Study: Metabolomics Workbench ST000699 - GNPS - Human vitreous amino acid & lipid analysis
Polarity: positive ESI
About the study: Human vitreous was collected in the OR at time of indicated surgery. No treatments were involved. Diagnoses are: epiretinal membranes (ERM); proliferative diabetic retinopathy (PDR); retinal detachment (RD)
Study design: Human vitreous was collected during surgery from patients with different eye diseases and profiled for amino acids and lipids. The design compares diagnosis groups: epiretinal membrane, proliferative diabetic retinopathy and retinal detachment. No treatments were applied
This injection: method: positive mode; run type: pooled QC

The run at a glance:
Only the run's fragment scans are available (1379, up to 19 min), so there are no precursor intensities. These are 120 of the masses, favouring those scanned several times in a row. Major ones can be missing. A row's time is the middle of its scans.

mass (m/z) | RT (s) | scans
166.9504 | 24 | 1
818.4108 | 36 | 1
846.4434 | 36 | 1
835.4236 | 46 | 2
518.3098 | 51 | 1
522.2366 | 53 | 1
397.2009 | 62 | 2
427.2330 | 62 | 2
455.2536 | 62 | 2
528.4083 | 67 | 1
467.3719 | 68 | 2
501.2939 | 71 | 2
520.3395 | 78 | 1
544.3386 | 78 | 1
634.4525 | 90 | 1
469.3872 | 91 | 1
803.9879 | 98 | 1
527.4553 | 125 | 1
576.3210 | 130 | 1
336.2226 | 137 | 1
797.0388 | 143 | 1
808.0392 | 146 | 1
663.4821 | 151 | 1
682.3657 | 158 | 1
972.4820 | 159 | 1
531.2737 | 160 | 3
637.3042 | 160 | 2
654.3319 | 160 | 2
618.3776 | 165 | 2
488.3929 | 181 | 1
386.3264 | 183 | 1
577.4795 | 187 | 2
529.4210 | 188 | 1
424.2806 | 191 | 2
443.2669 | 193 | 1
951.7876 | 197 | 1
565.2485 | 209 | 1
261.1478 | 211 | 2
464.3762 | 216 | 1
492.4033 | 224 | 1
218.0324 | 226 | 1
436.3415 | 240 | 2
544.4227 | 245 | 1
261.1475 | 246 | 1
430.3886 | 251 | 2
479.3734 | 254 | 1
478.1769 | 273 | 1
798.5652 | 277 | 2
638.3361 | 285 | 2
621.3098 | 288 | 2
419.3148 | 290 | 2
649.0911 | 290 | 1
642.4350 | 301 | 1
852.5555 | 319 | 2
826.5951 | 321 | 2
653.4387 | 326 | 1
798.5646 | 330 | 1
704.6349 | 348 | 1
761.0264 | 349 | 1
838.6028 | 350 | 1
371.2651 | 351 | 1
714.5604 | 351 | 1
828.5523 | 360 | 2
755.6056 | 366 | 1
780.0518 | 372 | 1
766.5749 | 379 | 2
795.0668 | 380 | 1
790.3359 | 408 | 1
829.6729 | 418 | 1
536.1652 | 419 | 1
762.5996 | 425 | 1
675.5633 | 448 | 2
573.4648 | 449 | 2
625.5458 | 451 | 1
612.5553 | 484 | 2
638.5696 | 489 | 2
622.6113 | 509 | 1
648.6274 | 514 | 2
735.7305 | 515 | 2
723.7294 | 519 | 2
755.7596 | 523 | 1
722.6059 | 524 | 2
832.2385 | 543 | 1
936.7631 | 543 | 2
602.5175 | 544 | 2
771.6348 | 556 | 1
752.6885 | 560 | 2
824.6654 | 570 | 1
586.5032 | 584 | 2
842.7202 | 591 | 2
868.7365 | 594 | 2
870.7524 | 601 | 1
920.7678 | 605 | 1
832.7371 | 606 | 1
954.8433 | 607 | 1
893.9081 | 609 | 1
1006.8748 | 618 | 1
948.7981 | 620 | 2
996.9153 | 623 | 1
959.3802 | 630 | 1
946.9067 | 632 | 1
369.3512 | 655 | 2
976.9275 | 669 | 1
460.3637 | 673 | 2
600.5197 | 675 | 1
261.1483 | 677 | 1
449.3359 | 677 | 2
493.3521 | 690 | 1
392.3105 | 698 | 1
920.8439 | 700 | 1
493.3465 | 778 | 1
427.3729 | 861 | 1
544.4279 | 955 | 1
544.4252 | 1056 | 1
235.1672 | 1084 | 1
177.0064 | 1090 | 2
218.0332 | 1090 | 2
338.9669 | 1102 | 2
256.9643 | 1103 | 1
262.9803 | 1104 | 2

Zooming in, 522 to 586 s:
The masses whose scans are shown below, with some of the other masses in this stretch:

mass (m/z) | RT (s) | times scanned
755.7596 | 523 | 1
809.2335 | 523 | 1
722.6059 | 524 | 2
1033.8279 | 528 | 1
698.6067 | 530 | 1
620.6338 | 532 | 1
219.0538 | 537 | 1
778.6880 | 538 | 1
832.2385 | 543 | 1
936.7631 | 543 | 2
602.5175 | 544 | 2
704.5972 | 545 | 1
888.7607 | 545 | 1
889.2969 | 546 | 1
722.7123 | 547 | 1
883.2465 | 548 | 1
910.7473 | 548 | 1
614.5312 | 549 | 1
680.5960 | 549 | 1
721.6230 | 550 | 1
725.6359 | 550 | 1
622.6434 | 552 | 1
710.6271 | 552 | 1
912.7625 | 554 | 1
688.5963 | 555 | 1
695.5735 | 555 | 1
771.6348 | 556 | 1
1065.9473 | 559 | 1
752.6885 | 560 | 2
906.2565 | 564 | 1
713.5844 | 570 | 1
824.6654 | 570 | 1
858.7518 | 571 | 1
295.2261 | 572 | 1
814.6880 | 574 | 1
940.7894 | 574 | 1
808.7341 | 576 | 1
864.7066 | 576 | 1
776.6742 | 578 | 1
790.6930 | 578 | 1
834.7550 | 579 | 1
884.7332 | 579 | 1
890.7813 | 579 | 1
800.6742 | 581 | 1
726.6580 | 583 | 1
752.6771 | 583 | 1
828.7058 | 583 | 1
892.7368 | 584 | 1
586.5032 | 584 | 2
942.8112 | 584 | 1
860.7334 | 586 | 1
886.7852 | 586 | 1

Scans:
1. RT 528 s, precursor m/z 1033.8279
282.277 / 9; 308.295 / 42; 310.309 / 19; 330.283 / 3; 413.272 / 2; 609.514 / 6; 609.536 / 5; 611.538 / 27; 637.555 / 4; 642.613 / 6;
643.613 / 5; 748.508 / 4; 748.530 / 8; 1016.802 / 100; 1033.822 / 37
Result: Tentative composition C61H114N2O8P+.
Annotated peaks: 308.295 C20H38NO+ | 310.309 C20H40NO+ | 748.530 C43H75NO7P+ | 1016.802 C61H111NO8P+ | 1033.822 C61H114N2O8P+ precursor
Ranked candidates for C61H110NO8P [M+NH4]+: 14% CCC=CCC=CCC=CCC=CCC=CCCCCCCCCCCCCCCCCCCCCCC(=O)OCC(O)COP(=O)(O)OCCNC(=O)CCCCCCCCCC=CCCCCCC | 12% CCCCC=CCCCCCCCCCCCCOCC(COP(=O)(O)OCCNC(=O)CCCCCCCCCC=CCCCCCC)OC(=O)CCCC=CCC=CCC=CCC=CCCCCC | 74% something else

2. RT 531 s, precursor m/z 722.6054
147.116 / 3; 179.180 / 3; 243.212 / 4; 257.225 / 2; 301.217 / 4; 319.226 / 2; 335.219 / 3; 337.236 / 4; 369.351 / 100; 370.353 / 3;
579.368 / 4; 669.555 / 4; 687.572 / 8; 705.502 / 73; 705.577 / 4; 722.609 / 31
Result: Likely the lipid CE 20:4;O2 (C47H76O4, [M+NH4]+).
Annotated peaks: 301.217 C20H29O2+ | 337.236 C20H33O4+ | 369.351 C27H45+ | 687.572 C47H75O3+ | 722.609 C47H80NO4+ precursor

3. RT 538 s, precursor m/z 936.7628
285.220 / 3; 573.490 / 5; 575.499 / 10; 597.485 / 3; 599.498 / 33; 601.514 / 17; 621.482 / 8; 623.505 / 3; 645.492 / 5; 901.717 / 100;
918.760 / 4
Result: Tentative composition C59H102NO7+. This scan alone may not settle the call.

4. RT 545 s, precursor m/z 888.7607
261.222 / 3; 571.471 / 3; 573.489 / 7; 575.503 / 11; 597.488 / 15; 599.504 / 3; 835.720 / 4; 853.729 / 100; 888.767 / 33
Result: Likely formula C55H98O7 ([M+NH4]+, ion C55H102NO7+).
Annotated peaks: 573.489 C37H65O4+ | 575.503 C37H67O4+ | 853.729 C55H97O6+ | 888.767 C55H102NO7+ precursor

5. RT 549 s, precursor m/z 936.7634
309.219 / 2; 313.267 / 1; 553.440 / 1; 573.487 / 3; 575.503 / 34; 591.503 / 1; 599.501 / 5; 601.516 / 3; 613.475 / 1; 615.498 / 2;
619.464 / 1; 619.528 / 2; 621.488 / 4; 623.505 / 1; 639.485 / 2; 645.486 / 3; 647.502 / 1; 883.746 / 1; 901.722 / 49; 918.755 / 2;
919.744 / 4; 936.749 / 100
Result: Tentative composition C59H102NO7+.

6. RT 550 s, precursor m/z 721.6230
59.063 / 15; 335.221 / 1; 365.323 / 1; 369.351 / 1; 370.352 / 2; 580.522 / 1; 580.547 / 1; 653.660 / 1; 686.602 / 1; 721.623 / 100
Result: The ion is C47H81N2O3+. This ion alone may not settle the call.

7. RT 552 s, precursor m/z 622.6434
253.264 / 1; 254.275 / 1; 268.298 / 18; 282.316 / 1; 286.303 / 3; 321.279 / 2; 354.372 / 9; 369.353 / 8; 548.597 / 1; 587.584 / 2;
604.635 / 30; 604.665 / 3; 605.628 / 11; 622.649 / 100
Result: Likely formula C41H83NO2 ([M+H]+, ion C41H84NO2+).

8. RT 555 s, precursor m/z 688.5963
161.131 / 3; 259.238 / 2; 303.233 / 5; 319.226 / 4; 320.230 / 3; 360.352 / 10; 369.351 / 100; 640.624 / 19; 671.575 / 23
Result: A weak lead: CE 20:5, C47H74O2, [M+NH4]+.
Annotated peaks: 303.233 C20H31O2+ | 369.351 C27H45+ | 671.575 C47H75O2+

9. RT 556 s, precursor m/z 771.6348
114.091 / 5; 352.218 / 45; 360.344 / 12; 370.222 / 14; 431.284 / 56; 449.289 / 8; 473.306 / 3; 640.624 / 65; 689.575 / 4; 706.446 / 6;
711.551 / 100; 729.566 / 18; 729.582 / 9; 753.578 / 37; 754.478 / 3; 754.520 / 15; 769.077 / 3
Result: Tentative composition C51H83N2O3+. This ion alone may not settle the call.

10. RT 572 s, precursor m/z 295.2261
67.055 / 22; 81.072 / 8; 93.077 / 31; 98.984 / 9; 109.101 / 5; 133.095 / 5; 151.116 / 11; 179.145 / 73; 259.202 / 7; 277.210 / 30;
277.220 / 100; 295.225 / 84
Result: The ion is C18H31O3+. Much of the strong signal is not assigned to this ion.

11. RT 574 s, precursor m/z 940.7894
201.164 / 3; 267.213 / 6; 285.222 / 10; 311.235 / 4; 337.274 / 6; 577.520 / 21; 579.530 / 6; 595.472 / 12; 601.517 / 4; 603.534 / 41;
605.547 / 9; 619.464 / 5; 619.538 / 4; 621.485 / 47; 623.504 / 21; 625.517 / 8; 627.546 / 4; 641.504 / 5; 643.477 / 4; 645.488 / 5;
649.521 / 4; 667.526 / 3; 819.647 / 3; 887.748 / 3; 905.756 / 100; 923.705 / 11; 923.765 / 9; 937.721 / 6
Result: Tentative composition C59H106NO7+.
Annotated peaks: 267.213 C20H27+ | 285.222 C20H29O+ | 337.274 C21H37O3+ | 577.520 C37H69O4+ | 595.472 C39H63O4+ | 601.517 C39H69O4+ | 603.534 C39H71O4+ | 623.504 C41H67O4+ | 625.517 C41H69O4+ | 905.756 C59H101O6+ | 923.765 C59H103O7+

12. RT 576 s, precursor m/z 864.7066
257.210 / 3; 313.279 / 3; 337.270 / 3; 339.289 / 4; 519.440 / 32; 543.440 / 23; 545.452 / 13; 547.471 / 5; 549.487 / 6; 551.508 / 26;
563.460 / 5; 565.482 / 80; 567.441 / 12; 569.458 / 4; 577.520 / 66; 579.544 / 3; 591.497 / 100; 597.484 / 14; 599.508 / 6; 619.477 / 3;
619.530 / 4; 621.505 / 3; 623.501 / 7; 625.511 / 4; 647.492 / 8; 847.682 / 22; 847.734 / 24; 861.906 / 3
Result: The ion is C55H94NO6+. Class: Glycerolipids.
Annotated peaks: 339.289 C21H39O3+ | 519.440 C33H59O4+ | 543.440 C35H59O4+ | 547.471 C35H63O4+ | 549.487 C35H65O4+ | 565.482 C35H65O5+ | 567.441 C37H59O4+ | 569.458 C37H61O4+ | 577.520 C37H69O4+ | 591.497 C37H67O5+ | 623.501 C41H67O4+ | 847.682 C55H91O6+

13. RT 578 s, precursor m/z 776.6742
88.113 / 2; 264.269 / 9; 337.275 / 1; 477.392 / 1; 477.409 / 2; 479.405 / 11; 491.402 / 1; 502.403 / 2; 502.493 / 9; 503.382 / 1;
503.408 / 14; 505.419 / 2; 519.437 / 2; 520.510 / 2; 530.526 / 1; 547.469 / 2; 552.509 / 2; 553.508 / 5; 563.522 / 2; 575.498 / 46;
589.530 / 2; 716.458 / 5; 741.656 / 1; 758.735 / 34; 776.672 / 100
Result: Tentative composition C48H90NO6+. This scan alone may not settle the call.

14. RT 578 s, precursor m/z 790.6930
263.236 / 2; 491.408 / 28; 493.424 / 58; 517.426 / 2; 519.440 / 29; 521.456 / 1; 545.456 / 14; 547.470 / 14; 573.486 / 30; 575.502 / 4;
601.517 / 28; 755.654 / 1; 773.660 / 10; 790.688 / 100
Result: Level 3: TG 46:3 | C49H88O6 | [M+NH4]+. Only the total of carbons and double bonds is known.
Annotated peaks: 491.408 C31H55O4+ | 493.424 C31H57O4+ | 519.440 C33H59O4+ | 545.456 C35H61O4+ | 547.470 C35H63O4+ | 573.486 C37H65O4+ | 575.502 C37H67O4+ | 601.517 C39H69O4+ | 790.688 C49H92NO6+ precursor

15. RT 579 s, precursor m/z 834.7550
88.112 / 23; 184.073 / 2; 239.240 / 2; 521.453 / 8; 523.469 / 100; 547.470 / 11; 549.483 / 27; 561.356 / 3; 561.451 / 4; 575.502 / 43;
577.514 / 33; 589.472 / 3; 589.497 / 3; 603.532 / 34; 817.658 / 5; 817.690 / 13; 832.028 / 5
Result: Tentative composition C52H100NO6+. This scan alone may not settle the call.

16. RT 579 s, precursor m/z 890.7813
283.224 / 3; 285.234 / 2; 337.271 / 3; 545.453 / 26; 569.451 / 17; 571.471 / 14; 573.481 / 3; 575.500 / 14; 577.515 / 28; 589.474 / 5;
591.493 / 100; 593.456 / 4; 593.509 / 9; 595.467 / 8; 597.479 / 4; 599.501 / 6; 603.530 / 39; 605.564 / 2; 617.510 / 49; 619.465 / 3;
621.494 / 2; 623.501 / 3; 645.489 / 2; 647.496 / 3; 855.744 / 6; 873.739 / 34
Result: The ion is C55H104NO7+. This scan alone may not settle the call.

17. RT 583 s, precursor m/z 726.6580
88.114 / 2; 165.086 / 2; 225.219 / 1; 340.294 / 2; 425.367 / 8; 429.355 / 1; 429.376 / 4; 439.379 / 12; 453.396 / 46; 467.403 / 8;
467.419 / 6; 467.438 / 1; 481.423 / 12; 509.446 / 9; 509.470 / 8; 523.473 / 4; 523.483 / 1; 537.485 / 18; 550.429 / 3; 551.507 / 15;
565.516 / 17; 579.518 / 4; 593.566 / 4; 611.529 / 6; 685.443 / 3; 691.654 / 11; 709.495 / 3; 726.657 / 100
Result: triacylglycerol; TG 41:0; C44H84O6; [M+NH4]+.
Annotated peaks: 425.367 C26H49O4+ | 439.379 C27H51O4+ | 453.396 C28H53O4+ | 481.423 C30H57O4+ | 523.473 C33H63O4+ | 551.507 C35H67O4+ | 593.566 C42H73O+ | 611.529 C37H71O6+ | 726.657 C44H88NO6+ precursor

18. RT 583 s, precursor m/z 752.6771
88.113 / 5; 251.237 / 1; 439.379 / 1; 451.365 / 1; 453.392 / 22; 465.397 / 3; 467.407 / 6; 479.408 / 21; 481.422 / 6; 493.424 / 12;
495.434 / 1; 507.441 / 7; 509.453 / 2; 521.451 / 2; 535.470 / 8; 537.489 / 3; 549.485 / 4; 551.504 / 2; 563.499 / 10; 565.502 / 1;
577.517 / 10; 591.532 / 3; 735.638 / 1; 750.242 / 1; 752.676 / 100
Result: The ion is C46H90NO6+. Class: Glycerolipids.
Annotated peaks: 453.392 C28H53O4+ | 465.397 C29H53O4+ | 467.407 C29H55O4+ | 479.408 C30H55O4+ | 493.424 C31H57O4+ | 507.441 C32H59O4+ | 535.470 C34H63O4+ | 537.489 C34H65O4+ | 549.485 C35H65O4+ | 551.504 C35H67O4+ | 577.517 C37H69O4+ | 591.532 C38H71O4+ | 752.676 C46H90NO6+ precursor

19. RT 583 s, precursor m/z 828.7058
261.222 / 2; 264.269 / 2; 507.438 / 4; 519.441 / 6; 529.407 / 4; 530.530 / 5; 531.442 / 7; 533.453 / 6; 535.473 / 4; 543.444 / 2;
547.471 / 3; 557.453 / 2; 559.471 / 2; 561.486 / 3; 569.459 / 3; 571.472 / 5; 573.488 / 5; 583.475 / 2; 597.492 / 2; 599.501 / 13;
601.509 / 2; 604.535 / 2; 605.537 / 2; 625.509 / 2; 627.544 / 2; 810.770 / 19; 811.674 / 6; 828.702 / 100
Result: Level 4: C52H94NO6+.
Annotated peaks: 261.222 C18H29O+ | 264.269 C18H34N+ | 519.441 C33H59O4+ | 530.530 C36H68NO+ | 531.442 C34H59O4+ | 535.473 C34H63O4+ | 543.444 C35H59O4+ | 547.471 C35H63O4+ | 559.471 C36H63O4+ | 561.486 C36H65O4+ | 569.459 C37H61O4+ | 571.472 C37H63O4+ | 573.488 C37H65O4+ | 583.475 C38H63O4+ | 597.492 C39H65O4+ | 599.501 C39H67O4+ | 601.509 C38H67NO4+• | 604.535 C38H70NO4+ | 605.537 C38H71NO4+• | 828.702 C52H94NO6+ precursor

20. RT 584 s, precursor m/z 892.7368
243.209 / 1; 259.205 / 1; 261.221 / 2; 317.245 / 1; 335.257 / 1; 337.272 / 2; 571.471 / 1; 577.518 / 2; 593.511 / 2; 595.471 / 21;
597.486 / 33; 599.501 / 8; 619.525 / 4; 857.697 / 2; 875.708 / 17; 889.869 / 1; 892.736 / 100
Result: triacylglycerol; TG 54:8; C57H94O6; [M+NH4]+.
Annotated peaks: 261.221 C18H29O+ | 337.272 C21H37O3+ | 577.518 C37H69O4+ | 593.511 C37H69O5+ | 595.471 C39H63O4+ | 597.486 C39H65O4+ | 599.501 C39H67O4+ | 875.708 C57H95O6+ | 892.736 C57H98NO6+ precursor

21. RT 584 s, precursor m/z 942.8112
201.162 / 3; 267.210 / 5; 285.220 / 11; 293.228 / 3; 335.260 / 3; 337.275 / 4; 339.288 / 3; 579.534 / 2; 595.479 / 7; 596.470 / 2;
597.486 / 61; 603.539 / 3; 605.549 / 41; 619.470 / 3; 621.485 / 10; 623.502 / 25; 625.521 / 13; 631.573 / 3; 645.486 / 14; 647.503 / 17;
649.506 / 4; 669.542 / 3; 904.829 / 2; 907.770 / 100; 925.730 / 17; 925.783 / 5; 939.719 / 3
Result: Tentative composition C59H108NO7+.
Annotated peaks: 267.210 C20H27+ | 597.486 C39H65O4+ | 605.549 C39H73O4+ | 625.521 C41H69O4+ | 907.770 C59H103O6+ | 925.783 C59H105O7+

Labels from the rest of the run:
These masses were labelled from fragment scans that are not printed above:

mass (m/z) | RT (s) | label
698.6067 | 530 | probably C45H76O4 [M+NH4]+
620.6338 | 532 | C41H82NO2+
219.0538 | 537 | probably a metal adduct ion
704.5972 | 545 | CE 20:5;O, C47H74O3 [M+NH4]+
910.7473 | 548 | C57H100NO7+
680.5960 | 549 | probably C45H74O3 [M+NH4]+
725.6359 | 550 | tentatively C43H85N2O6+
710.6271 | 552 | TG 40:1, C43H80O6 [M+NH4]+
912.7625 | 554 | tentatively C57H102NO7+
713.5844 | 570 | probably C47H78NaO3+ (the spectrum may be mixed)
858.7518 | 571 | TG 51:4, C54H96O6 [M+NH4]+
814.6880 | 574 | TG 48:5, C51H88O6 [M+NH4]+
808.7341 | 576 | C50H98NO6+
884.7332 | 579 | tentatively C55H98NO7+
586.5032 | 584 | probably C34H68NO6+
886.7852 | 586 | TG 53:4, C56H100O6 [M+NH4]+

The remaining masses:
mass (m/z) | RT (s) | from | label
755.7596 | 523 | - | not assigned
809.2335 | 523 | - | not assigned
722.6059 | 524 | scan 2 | likely CE 20:4;O2, C47H76O4 [M+NH4]+
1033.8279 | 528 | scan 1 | tentatively C61H114N2O8P+
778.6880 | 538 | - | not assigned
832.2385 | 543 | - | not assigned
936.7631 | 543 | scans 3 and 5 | tentatively C59H102NO7+
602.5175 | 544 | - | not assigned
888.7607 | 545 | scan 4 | probably C55H98O7 [M+NH4]+
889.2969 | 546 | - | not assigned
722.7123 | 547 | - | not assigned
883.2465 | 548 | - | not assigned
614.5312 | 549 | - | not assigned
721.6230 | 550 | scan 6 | probably C47H81N2O3+
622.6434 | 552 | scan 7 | probably C41H83NO2 [M+H]+
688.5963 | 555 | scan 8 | tentatively CE 20:5, C47H74O2 [M+NH4]+
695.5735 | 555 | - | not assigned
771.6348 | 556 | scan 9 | tentatively C51H83N2O3+
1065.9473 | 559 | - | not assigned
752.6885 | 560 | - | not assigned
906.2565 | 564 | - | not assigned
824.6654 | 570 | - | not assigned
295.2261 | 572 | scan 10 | probably C18H31O3+ (the spectrum may be mixed)
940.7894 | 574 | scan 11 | tentatively C59H106NO7+
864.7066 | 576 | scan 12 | C55H94NO6+
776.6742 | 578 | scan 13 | tentatively C48H90NO6+
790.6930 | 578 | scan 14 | TG 46:3, C49H88O6 [M+NH4]+
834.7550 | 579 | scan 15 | tentatively C52H100NO6+
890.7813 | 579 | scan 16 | probably C55H104NO7+
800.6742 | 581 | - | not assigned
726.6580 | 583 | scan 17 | TG 41:0, C44H84O6 [M+NH4]+
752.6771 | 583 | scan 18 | C46H90NO6+
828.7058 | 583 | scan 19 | C52H94NO6+
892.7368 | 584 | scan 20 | TG 54:8, C57H94O6 [M+NH4]+
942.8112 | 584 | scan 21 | tentatively C59H108NO7+
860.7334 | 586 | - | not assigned